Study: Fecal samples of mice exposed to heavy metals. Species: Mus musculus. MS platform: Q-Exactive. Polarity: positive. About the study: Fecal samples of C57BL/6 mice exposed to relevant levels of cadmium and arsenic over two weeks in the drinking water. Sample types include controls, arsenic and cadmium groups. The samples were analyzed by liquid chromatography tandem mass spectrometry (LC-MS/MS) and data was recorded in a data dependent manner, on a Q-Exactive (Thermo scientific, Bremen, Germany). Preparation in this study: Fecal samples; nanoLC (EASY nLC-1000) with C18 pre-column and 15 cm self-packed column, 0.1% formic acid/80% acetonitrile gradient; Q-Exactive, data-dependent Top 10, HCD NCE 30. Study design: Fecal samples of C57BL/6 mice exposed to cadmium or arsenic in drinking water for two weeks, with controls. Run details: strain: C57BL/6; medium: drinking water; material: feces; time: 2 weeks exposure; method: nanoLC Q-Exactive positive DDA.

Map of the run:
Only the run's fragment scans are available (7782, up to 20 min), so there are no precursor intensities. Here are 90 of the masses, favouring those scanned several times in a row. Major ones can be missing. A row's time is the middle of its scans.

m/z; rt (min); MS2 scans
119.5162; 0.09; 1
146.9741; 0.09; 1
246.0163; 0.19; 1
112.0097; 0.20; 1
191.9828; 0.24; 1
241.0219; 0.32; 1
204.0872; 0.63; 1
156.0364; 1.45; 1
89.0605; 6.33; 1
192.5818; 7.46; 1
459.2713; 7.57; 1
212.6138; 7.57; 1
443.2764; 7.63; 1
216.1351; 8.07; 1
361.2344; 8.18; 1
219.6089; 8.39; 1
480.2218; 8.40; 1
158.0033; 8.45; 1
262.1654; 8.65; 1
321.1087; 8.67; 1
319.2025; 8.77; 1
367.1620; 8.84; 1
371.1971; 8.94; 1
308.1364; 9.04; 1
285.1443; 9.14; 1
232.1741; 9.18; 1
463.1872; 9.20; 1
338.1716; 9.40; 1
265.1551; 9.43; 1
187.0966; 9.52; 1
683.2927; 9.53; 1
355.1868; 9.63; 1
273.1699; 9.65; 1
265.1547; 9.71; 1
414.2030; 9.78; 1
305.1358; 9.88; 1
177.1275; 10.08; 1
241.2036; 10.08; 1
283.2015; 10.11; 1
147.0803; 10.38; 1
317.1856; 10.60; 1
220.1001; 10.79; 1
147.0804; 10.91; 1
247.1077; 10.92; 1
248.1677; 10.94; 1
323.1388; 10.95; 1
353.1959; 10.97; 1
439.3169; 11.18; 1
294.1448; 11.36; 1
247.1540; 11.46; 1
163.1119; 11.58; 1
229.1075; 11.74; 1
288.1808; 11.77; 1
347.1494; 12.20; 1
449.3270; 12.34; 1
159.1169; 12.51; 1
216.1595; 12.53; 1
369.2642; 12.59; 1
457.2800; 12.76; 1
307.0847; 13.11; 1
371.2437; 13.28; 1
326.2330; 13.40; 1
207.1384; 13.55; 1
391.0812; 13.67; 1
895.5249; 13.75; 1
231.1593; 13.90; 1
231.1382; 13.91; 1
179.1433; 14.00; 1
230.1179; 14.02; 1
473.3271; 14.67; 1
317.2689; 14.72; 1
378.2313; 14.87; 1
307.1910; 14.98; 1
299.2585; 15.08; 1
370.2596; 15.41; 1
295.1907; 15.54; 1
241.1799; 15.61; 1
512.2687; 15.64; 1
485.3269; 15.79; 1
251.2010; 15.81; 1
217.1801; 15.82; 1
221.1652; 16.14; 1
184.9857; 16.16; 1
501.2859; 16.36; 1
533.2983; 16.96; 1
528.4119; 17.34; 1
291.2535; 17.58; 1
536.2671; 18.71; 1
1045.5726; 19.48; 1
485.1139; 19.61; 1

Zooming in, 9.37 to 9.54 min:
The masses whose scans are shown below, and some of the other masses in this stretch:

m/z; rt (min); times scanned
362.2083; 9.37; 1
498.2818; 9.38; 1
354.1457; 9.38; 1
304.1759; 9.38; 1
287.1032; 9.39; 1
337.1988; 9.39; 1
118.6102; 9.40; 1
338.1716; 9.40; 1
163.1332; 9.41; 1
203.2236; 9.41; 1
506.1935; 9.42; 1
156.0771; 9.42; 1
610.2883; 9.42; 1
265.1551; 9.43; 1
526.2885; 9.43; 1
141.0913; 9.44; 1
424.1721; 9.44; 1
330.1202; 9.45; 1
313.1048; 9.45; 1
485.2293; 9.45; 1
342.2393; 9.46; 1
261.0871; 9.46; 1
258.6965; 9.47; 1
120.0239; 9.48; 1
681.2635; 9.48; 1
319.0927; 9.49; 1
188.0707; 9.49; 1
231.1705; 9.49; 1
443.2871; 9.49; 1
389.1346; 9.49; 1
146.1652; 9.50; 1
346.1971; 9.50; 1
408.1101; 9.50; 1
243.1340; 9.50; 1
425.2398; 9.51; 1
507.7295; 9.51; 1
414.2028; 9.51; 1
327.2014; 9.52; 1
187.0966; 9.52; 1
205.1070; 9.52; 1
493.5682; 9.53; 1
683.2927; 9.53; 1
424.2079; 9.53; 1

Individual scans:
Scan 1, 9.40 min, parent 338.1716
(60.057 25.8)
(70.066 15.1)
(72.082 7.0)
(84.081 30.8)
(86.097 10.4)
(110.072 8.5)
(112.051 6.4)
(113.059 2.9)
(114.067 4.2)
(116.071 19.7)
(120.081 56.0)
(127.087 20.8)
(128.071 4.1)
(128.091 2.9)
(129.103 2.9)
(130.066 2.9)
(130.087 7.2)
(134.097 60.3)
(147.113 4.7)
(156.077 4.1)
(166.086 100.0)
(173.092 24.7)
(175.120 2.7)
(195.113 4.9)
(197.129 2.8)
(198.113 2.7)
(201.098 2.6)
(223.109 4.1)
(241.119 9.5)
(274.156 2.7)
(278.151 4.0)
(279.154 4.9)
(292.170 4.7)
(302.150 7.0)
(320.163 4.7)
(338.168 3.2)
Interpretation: C16H24N3O5+; most likely C16H23N3O5 as [M+H]+. No structure assigned. (p = 0.85).
Assigned peaks: 70.066 C4H8N+ | 72.082 C4H10N+ | 84.081 C5H10N+ | 86.097 C5H12N+ | 110.072 C5H8N3+ | 112.051 C4H6N3O+ | 114.067 C4H8N3O+ | 116.071 C5H10NO2+ | 120.081 C8H10N+ | 127.087 C6H11N2O+ | 128.071 C6H10NO2+ | 130.087 C6H12NO2+ | 134.097 C9H12N+ | 147.113 C6H15N2O2+ | 156.077 C6H10N3O2+ | 166.086 C9H12NO2+ | 173.092 C7H13N2O3+ | 195.113 C10H15N2O2+ | 223.109 C11H15N2O3+ | 241.119 C11H17N2O4+ | 302.150 C16H20N3O3+ | 320.163 C16H22N3O4+

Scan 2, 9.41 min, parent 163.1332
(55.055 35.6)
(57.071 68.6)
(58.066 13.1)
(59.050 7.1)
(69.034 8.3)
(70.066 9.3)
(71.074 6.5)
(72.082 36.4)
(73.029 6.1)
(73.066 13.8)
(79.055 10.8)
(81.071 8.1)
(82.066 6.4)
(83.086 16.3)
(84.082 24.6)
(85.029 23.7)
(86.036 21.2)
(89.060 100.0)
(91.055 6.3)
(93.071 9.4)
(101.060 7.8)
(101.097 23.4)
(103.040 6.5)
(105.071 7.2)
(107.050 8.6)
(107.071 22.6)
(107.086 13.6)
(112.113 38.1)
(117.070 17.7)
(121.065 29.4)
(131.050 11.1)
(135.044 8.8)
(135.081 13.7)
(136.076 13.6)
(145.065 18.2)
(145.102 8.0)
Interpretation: Mass differences fit C4H8 to 107.071. Small ions: 112.113 C7H14N+, 107.071 C4H11O3+, 101.097 C6H13O+, 89.060 C4H9O2+, 84.082 C5H10N+, 73.066 C4H9O+, 59.050 C3H7O+, 57.071 C4H9+.

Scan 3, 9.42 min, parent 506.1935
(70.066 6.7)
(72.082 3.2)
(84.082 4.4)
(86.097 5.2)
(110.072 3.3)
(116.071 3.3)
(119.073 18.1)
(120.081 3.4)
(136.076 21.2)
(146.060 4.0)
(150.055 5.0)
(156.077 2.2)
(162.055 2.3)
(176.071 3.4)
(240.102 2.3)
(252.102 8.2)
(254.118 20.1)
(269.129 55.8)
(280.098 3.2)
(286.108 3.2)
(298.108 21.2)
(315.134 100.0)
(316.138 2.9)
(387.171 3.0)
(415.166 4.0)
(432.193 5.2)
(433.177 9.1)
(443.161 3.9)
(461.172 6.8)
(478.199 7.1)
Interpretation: C27H28N3O7+; most likely C27H27N3O7 as [M+H]+. No structure assigned. (p = 0.97). Likely class: Carboxylic acids and derivatives.
Assigned peaks: 70.066 C4H8N+ | 84.082 C5H10N+ | 86.097 C5H12N+ | 119.073 C8H9N+• | 136.076 C8H10NO+ | 146.060 C9H8NO+ | 150.055 C8H8NO2+ | 252.102 C16H14NO2+ | 254.118 C16H16NO2+ | 269.129 C16H17N2O2+ | 298.108 C17H16NO4+ | 315.134 C17H19N2O4+ | 432.193 C25H26N3O4+ | 433.177 C25H25N2O5+ | 461.172 C26H25N2O6+ | 478.199 C26H28N3O6+
Chance of each structure for C27H27N3O7 [M+H]+: NC1Cc2ccc(O)c(c2)Oc2ccc(cc2)CC(C(=O)O)NC(=O)C(Cc2ccc(O)cc2)NC1=O (in silico): 14% | NC1Cc2ccc(cc2)Oc2cc(ccc2O)CC(C(=O)O)N=C(O)C(Cc2ccc(O)cc2)N=C1O (in silico): 3% | not listed: 83%

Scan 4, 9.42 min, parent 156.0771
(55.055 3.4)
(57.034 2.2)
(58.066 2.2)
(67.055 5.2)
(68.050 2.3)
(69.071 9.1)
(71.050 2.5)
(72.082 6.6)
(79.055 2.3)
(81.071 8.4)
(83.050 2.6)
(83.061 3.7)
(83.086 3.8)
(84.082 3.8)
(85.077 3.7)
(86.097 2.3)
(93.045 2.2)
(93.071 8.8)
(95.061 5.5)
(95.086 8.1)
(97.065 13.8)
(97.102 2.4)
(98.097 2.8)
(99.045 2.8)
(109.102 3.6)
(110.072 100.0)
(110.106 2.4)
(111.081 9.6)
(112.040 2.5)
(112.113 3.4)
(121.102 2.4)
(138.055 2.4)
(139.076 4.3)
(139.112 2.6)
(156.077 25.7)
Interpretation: Likely histidine, NC(Cc1c[nH]cn1)C(=O)O (C6H9N3O2, [M+H]+). (p = 0.75). Likely class: Carboxylic acids and derivatives.
Assigned peaks: 67.055 C5H7+ | 69.071 C5H9+ | 72.082 C4H10N+ | 95.061 C5H7N2+ | 110.072 C5H8N3+ histidine immonium | 156.077 C6H10N3O2+ (precursor)
Chance of each structure for C6H9N3O2 [M+H]+: histidine, NC(Cc1c[nH]cn1)C(=O)O: 75% | 2-(2-amino-1H-imidazol-5-yl)propanoic acid, CC(C(=O)O)c1cnc(N)[nH]1: 4% | not listed: 21%

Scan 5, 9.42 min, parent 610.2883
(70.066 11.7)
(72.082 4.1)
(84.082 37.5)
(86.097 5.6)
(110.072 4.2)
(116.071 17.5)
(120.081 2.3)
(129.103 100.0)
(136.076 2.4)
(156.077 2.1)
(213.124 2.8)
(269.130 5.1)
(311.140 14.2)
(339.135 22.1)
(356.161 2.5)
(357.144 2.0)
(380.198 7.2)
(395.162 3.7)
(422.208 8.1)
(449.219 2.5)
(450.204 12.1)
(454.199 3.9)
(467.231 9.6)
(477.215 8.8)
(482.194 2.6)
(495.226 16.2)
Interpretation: C31H40N5O8+; most likely C31H39N5O8 as [M+H]+. No structure assigned. (p = 0.98). Likely class: Carboxylic acids and derivatives.
Assigned peaks: 70.066 C4H8N+ | 72.082 C4H10N+ | 84.082 C5H10N+ | 86.097 C5H12N+ | 110.072 C5H8N3+ | 116.071 C5H10NO2+ | 129.103 C6H13N2O+ | 269.130 C16H17N2O2+ | 311.140 C18H19N2O3+ | 339.135 C19H19N2O4+ | 380.198 C22H26N3O3+ | 422.208 C24H28N3O4+ | 450.204 C25H28N3O5+ | 467.231 C25H31N4O5+ | 477.215 C26H29N4O5+ | 495.226 C26H31N4O6+

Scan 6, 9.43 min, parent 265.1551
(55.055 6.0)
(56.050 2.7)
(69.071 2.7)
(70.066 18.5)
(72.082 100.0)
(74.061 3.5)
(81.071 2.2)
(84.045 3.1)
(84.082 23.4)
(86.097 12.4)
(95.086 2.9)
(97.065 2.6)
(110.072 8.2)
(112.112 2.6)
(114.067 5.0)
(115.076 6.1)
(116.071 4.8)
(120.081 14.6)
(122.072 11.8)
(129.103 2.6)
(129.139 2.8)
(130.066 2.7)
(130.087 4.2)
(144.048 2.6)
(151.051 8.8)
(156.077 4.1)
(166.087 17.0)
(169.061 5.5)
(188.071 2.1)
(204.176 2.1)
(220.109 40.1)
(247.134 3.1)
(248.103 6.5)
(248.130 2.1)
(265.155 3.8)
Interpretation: C14H21N2O3+; most likely C14H20N2O3 as [M+H]+. No structure assigned. (p = 0.98). Likely class: Carboxylic acids and derivatives.
Assigned peaks: 55.055 C4H7+ | 70.066 C4H8N+ | 72.082 C4H10N+ | 84.082 C5H10N+ | 86.097 C5H12N+ | 115.076 C6H11O2+ | 116.071 C5H10NO2+ | 120.081 C8H10N+ | 130.087 C6H12NO2+ | 151.051 C7H7N2O2+ | 166.087 C9H12NO2+ | 169.061 C7H9N2O3+ | 265.155 C14H21N2O3+ (precursor)
Chance of each structure for C14H20N2O3 [M+H]+: Valylphenylalanine, CC(C)C(N)C(=O)NC(Cc1ccccc1)C(=O)O: 21% | not listed: 79%

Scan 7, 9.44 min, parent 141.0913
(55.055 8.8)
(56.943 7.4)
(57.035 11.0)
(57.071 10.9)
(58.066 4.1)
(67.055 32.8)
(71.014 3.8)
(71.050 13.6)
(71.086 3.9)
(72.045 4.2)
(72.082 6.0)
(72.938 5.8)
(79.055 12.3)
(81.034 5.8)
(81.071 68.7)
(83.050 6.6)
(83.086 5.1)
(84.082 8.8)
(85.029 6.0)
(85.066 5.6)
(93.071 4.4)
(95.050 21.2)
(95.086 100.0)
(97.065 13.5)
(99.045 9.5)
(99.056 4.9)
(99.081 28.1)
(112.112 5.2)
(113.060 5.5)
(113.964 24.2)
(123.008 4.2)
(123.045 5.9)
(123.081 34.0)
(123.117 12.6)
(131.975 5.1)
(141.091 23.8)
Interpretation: C8H13O2+; most likely C8H12O2 as [M+H]+. No structure assigned. (p = 0.81).
Assigned peaks: 55.055 C4H7+ | 57.035 C3H5O+ | 57.071 C4H9+ | 67.055 C5H7+ | 71.050 C4H7O+ | 79.055 C6H7+ | 81.034 C5H5O+ | 81.071 C6H9+ | 83.050 C5H7O+ | 83.086 C6H11+ | 85.029 C4H5O2+ | 85.066 C5H9O+ | 93.071 C7H9+ | 95.050 C6H7O+ | 95.086 C7H11+ | 97.065 C6H9O+ | 99.045 C5H7O2+ | 99.081 C6H11O+ | 113.060 C6H9O2+ | 123.081 C8H11O+ | 141.091 C8H13O2+ (precursor)

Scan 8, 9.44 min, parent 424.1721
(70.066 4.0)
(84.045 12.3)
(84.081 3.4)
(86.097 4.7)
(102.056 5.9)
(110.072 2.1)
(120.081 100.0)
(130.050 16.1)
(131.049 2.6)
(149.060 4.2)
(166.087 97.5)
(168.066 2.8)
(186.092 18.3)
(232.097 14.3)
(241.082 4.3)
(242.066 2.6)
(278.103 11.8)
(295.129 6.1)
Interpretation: C19H26N3O8+; most likely C19H25N3O8 as [M+H]+. No structure assigned. (p = 0.99). Likely class: Carboxylic acids and derivatives.
Assigned peaks: 70.066 C4H8N+ | 84.045 C4H6NO+ | 86.097 C5H12N+ | 102.056 C4H8NO2+ | 120.081 C8H10N+ | 130.050 C5H8NO3+ | 149.060 C9H9O2+ | 166.087 C9H12NO2+ | 186.092 C12H12NO+ | 232.097 C13H14NO3+ | 241.082 C10H13N2O5+ | 278.103 C14H16NO5+ | 295.129 C14H19N2O5+
Chance of each structure for C19H25N3O8 [M+H]+: NC(CCC(=O)NC(CCC(=O)NC(Cc1ccccc1)C(=O)O)C(=O)O)C(=O)O (in silico): 17% | NC(CCC(=O)NC(CCC(=O)O)C(=O)NC(Cc1ccccc1)C(=O)O)C(=O)O (in silico): 3% | not listed: 80%

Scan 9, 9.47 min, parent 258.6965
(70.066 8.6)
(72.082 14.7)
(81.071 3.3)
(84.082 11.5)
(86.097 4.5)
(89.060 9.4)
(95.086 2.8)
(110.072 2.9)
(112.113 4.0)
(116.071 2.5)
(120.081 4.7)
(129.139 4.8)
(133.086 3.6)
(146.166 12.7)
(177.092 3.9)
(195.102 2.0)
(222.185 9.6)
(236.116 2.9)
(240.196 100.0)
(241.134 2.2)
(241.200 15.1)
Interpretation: Unknown.

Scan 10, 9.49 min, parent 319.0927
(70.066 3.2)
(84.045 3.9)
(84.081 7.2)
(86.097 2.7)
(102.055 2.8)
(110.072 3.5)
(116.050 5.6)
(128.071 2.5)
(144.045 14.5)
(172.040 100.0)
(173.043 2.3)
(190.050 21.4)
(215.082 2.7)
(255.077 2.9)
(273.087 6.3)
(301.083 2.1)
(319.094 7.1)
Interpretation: C15H15N2O6+; most likely C15H14N2O6 as [M+H]+. No structure assigned. (p = 0.99). Likely class: Carboxylic acids and derivatives.
Assigned peaks: 84.081 C5H10N+ | 116.050 C8H6N+ | 144.045 C9H6NO+ | 172.040 C10H6NO2+ | 190.050 C10H8NO3+ | 273.087 C14H13N2O4+ | 319.094 C15H15N2O6+ (precursor)
Chance of each structure for C15H14N2O6 [M+H]+: N#CC(=Cc1ccc(O)cc1)C(=O)NC(CCC(=O)O)C(=O)O (in silico): 12% | O=C(O)CCC(NC(=O)c1cc(=O)[nH]c2ccccc12)C(=O)O (in silico): 7% | not listed: 81%

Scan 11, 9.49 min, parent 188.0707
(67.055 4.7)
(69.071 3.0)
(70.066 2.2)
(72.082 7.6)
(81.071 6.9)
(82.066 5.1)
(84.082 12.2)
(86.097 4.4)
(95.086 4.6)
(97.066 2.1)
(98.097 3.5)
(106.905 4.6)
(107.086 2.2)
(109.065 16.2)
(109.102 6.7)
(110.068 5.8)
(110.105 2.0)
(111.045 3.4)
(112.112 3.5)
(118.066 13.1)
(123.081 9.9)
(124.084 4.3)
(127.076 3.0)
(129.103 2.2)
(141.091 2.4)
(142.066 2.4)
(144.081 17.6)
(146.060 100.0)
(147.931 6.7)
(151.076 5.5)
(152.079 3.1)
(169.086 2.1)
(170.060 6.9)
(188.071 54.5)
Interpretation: Composition C11H10NO2+; not identified further. (p = 1.00).
Assigned peaks: 67.055 C5H7+ | 118.066 C8H8N+ | 144.081 C10H10N+ | 146.060 C9H8NO+ | 170.060 C11H8NO+ | 188.071 C11H10NO2+ (precursor)

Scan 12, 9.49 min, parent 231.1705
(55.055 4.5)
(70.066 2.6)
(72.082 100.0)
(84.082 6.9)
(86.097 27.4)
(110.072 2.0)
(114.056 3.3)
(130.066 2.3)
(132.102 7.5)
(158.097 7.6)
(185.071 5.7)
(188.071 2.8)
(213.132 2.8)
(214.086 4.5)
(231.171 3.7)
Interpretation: C11H23N2O3+; most likely C11H22N2O3 as [M+H]+. No structure assigned. (p = 0.97). Likely class: Carboxylic acids and derivatives.
Assigned peaks: 55.055 C4H7+ | 72.082 C4H10N+ | 84.082 C5H10N+ | 86.097 C5H12N+ | 132.102 C6H14NO2+ | 231.171 C11H23N2O3+ (precursor)
Chance of each structure for C11H22N2O3 [M+H]+: Valylleucine, CC(C)CC(NC(=O)C(N)C(C)C)C(=O)O: 8% | ValylIsoleucine, CCC(C)C(NC(=O)C(N)C(C)C)C(=O)O: 5% | not listed: 87%

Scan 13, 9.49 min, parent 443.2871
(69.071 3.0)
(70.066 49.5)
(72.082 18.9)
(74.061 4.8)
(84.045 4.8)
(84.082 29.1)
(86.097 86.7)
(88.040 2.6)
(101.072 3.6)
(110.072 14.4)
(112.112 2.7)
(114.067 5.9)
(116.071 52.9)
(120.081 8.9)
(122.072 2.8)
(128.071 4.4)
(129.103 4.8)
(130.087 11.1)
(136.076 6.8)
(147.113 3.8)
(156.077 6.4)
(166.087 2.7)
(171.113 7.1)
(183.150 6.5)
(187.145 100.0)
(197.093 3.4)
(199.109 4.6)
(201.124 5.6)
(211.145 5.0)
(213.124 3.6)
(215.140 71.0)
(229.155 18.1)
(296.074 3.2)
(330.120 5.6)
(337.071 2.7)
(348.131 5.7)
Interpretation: C21H39N4O6+; most likely C21H38N4O6 as [M+H]+. No structure assigned. (p = 0.96).
Assigned peaks: 70.066 C4H8N+ | 72.082 C4H10N+ | 74.061 C3H8NO+ | 84.045 C4H6NO+ | 84.082 C5H10N+ | 86.097 C5H12N+ | 110.072 C5H8N3+ | 114.067 C4H8N3O+ | 116.071 C5H10NO2+ | 120.081 C8H10N+ | 128.071 C6H10NO2+ | 129.103 C6H13N2O+ | 130.087 C6H12NO2+ | 136.076 C8H10NO+ | 156.077 C6H10N3O2+ | 171.113 C8H15N2O2+ | 183.150 C10H19N2O+ | 187.145 C9H19N2O2+ | 199.109 C9H15N2O3+ | 201.124 C9H17N2O3+ | 211.145 C11H19N2O2+ | 215.140 C10H19N2O3+ | 229.155 C11H21N2O3+
Chance of each structure for C21H38N4O6 [M+H]+: CCC(C)C(NC(=O)C(N)C(C)O)C(=O)NC(C(=O)N1CCCC1C(=O)O)C(C)CC (in silico): 7% | CCC(C)C(NC(=O)C(N)C(C)O)C(=O)NC(CC(C)C)C(=O)N1CCCC1C(=O)O (in silico): 4% | not listed: 89%

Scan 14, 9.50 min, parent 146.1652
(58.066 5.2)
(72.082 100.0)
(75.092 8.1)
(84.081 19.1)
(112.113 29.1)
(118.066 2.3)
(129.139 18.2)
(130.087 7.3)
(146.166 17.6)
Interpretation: Neutral formula C7H19N3 ([M+H]+); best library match spermidine, SMILES NCCCCNCCCN. Isomers are not excluded. Compound class: Organic nitrogen compounds > Organonitrogen compounds.
Assigned peaks: 58.066 C3H8N+ | 72.082 C4H10N+ (*CCCCN) | 75.092 C3H11N2+ | 129.139 C7H17N2+ | 146.166 C7H20N3+ (precursor)

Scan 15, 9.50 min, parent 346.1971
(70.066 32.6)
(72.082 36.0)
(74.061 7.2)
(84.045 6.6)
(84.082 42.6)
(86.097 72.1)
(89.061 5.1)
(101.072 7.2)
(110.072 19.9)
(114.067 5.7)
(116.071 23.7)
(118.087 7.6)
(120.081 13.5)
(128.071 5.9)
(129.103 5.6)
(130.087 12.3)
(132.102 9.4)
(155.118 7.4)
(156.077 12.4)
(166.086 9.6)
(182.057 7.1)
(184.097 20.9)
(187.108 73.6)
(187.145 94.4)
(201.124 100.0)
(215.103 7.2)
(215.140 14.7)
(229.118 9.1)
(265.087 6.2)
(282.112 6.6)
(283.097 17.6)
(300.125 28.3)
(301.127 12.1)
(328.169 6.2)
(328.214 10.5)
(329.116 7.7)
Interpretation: C15H28N3O6+; most likely C15H27N3O6 as [M+H]+. No structure assigned. (p = 0.96).
Assigned peaks: 70.066 C4H8N+ | 72.082 C4H10N+ | 74.061 C3H8NO+ | 84.045 C4H6NO+ | 84.082 C5H10N+ | 86.097 C5H12N+ | 89.061 C4H9O2+ | 101.072 C4H9N2O+ | 110.072 C5H8N3+ | 114.067 C4H8N3O+ | 116.071 C5H10NO2+ | 118.087 C5H12NO2+ | 120.081 C8H10N+ | 128.071 C6H10NO2+ | 129.103 C6H13N2O+ | 130.087 C6H12NO2+ | 132.102 C6H14NO2+ | 155.118 C8H15N2O+ | 156.077 C6H10N3O2+ | 166.086 C9H12NO2+ | 182.057 C7H8N3O3+ | 184.097 C9H14NO3+ | 187.108 C8H15N2O3+ | 187.145 C9H19N2O2+ | 201.124 C9H17N2O3+ | 215.103 C9H15N2O4+ | 215.140 C10H19N2O3+ | 229.118 C10H17N2O4+

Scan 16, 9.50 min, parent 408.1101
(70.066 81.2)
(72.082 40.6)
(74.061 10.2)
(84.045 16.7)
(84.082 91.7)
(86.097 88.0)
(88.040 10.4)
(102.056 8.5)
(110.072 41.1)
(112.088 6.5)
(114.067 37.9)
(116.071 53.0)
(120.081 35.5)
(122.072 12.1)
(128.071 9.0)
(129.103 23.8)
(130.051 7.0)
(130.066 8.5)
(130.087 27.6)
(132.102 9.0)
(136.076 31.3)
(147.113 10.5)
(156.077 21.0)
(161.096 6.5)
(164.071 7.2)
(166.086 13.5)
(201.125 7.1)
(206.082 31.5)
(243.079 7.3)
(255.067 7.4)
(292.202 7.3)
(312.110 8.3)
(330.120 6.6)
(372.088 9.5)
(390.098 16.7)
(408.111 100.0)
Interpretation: Small ions: 156.077 C6H10N3O2+, 147.113 C6H15N2O2+, 136.076 C8H10NO+, 130.087 C6H12NO2+, 130.066 C9H8N+, 130.051 C5H8NO3+, 129.103 C6H13N2O+, 128.071 C6H10NO2+, 122.072 C6H8N3+, 120.081 C8H10N+, 116.071 C5H10NO2+, 114.067 C4H8N3O+, 112.088 C5H10N3+, 110.072 C5H8N3+, 102.056 C4H8NO2+, 88.040 C3H6NO2+, 86.097 C5H12N+, 84.082 C5H10N+, 84.045 C4H6NO+, 74.061 C3H8NO+, 72.082 C4H10N+, 70.066 C4H8N+. Ranked ion formulas (unconfirmed): C23H14N5O3+ 0.21.

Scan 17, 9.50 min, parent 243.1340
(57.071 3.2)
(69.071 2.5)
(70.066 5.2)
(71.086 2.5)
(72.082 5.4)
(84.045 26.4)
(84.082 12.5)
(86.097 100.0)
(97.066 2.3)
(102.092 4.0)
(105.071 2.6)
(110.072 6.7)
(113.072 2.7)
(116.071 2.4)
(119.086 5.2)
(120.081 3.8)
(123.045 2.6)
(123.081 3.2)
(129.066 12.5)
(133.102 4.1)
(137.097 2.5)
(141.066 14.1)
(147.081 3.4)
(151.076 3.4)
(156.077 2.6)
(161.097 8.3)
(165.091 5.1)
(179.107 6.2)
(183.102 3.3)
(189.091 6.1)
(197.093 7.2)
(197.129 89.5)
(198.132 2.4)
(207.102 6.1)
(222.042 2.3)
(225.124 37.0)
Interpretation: C11H19N2O4+; most likely C11H18N2O4 as [M+H]+. No structure assigned. (p = 0.80). Likely class: Carboxylic acids and derivatives.
Assigned peaks: 70.066 C4H8N+ | 72.082 C4H10N+ | 84.045 C4H6NO+ | 84.082 C5H10N+ | 86.097 C5H12N+ | 102.092 C5H12NO+ | 119.086 C9H11+ | 129.066 C5H9N2O2+ | 133.102 C10H13+ | 141.066 C6H9N2O2+ | 165.091 C10H13O2+ | 197.093 C9H13N2O3+ | 197.129 C10H17N2O2+ | 225.124 C11H17N2O3+
Chance of each structure for C11H18N2O4 [M+H]+: 3-(5-butan-2-yl-3,6-dioxopiperazin-2-yl)propanoic acid, CCC(C)C1NC(=O)C(CCC(=O)O)NC1=O: 7% | PyroglutamylIsoleucine, CCC(C)C(NC(=O)C1CCC(=O)N1)C(=O)O: 6% | Pyroglutamylleucine, CC(C)CC(NC(=O)C1CCC(=O)N1)C(=O)O: 5% | not listed: 82%

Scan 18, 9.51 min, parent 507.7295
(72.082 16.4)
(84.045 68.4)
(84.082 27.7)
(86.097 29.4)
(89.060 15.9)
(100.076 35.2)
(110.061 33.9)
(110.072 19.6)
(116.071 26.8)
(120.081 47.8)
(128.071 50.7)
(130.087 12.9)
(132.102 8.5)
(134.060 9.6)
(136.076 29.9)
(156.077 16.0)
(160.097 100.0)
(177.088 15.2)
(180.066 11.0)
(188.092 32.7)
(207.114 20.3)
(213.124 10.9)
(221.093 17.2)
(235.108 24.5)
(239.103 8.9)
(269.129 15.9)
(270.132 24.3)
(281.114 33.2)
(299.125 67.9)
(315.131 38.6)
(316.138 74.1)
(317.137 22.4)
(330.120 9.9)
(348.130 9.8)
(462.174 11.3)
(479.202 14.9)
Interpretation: Small ions: 156.077 C6H10N3O2+, 132.102 C6H14NO2+, 130.087 C6H12NO2+, 128.071 C6H10NO2+, 120.081 C8H10N+, 116.071 C5H10NO2+, 110.072 C5H8N3+, 110.061 C6H8NO+, 100.076 C5H10NO+, 89.060 C4H9O2+, 86.097 C5H12N+, 84.082 C5H10N+, 84.045 C4H6NO+, 72.082 C4H10N+.

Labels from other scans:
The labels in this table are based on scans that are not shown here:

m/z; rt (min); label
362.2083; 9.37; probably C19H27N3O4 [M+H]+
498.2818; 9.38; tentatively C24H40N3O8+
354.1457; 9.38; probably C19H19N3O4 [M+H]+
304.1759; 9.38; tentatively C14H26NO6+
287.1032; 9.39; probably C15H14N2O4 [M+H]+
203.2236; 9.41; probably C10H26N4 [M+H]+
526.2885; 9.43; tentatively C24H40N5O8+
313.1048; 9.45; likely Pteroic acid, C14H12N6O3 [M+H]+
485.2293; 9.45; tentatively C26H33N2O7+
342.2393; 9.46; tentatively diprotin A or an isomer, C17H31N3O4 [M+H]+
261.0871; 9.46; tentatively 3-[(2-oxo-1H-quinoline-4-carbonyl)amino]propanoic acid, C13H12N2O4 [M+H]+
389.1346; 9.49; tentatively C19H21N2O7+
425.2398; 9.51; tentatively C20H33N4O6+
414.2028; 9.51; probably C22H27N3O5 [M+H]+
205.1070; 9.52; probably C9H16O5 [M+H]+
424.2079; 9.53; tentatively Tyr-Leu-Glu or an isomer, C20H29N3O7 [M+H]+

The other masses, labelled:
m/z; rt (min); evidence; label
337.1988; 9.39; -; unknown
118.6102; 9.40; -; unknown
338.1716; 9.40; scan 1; probably C16H23N3O5 [M+H]+
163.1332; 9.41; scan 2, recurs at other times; unknown (perhaps background, or a peak's tail)
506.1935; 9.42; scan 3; probably C27H27N3O7 [M+H]+
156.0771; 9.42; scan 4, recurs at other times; likely histidine, C6H9N3O2 [M+H]+ (perhaps background, or a peak's tail)
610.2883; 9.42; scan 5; probably C31H39N5O8 [M+H]+
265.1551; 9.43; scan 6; probably C14H20N2O3 [M+H]+
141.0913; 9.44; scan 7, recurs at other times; probably C8H12O2 [M+H]+ (perhaps background, or a peak's tail)
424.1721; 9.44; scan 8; probably C19H25N3O8 [M+H]+
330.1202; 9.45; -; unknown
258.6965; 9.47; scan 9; unknown
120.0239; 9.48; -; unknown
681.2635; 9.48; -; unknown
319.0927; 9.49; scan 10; probably C15H14N2O6 [M+H]+
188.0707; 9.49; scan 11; C11H10NO2+
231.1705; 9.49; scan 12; probably C11H22N2O3 [M+H]+
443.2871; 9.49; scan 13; probably C21H38N4O6 [M+H]+
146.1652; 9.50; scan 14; putatively spermidine, C7H19N3 [M+H]+
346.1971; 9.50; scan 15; probably C15H27N3O6 [M+H]+
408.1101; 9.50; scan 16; unknown
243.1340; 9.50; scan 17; probably C11H18N2O4 [M+H]+
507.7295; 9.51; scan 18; unknown
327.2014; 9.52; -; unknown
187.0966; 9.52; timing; probably [M+H-H2O]+ of the molecule that gives 205.1070 (C9H16O5)
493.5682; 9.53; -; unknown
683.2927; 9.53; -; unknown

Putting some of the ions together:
- At 9.52 min, 2 masses probably come from one molecule, C9H16O5: 205.1070 [M+H]+ and 187.0966 [M+H-H2O]+.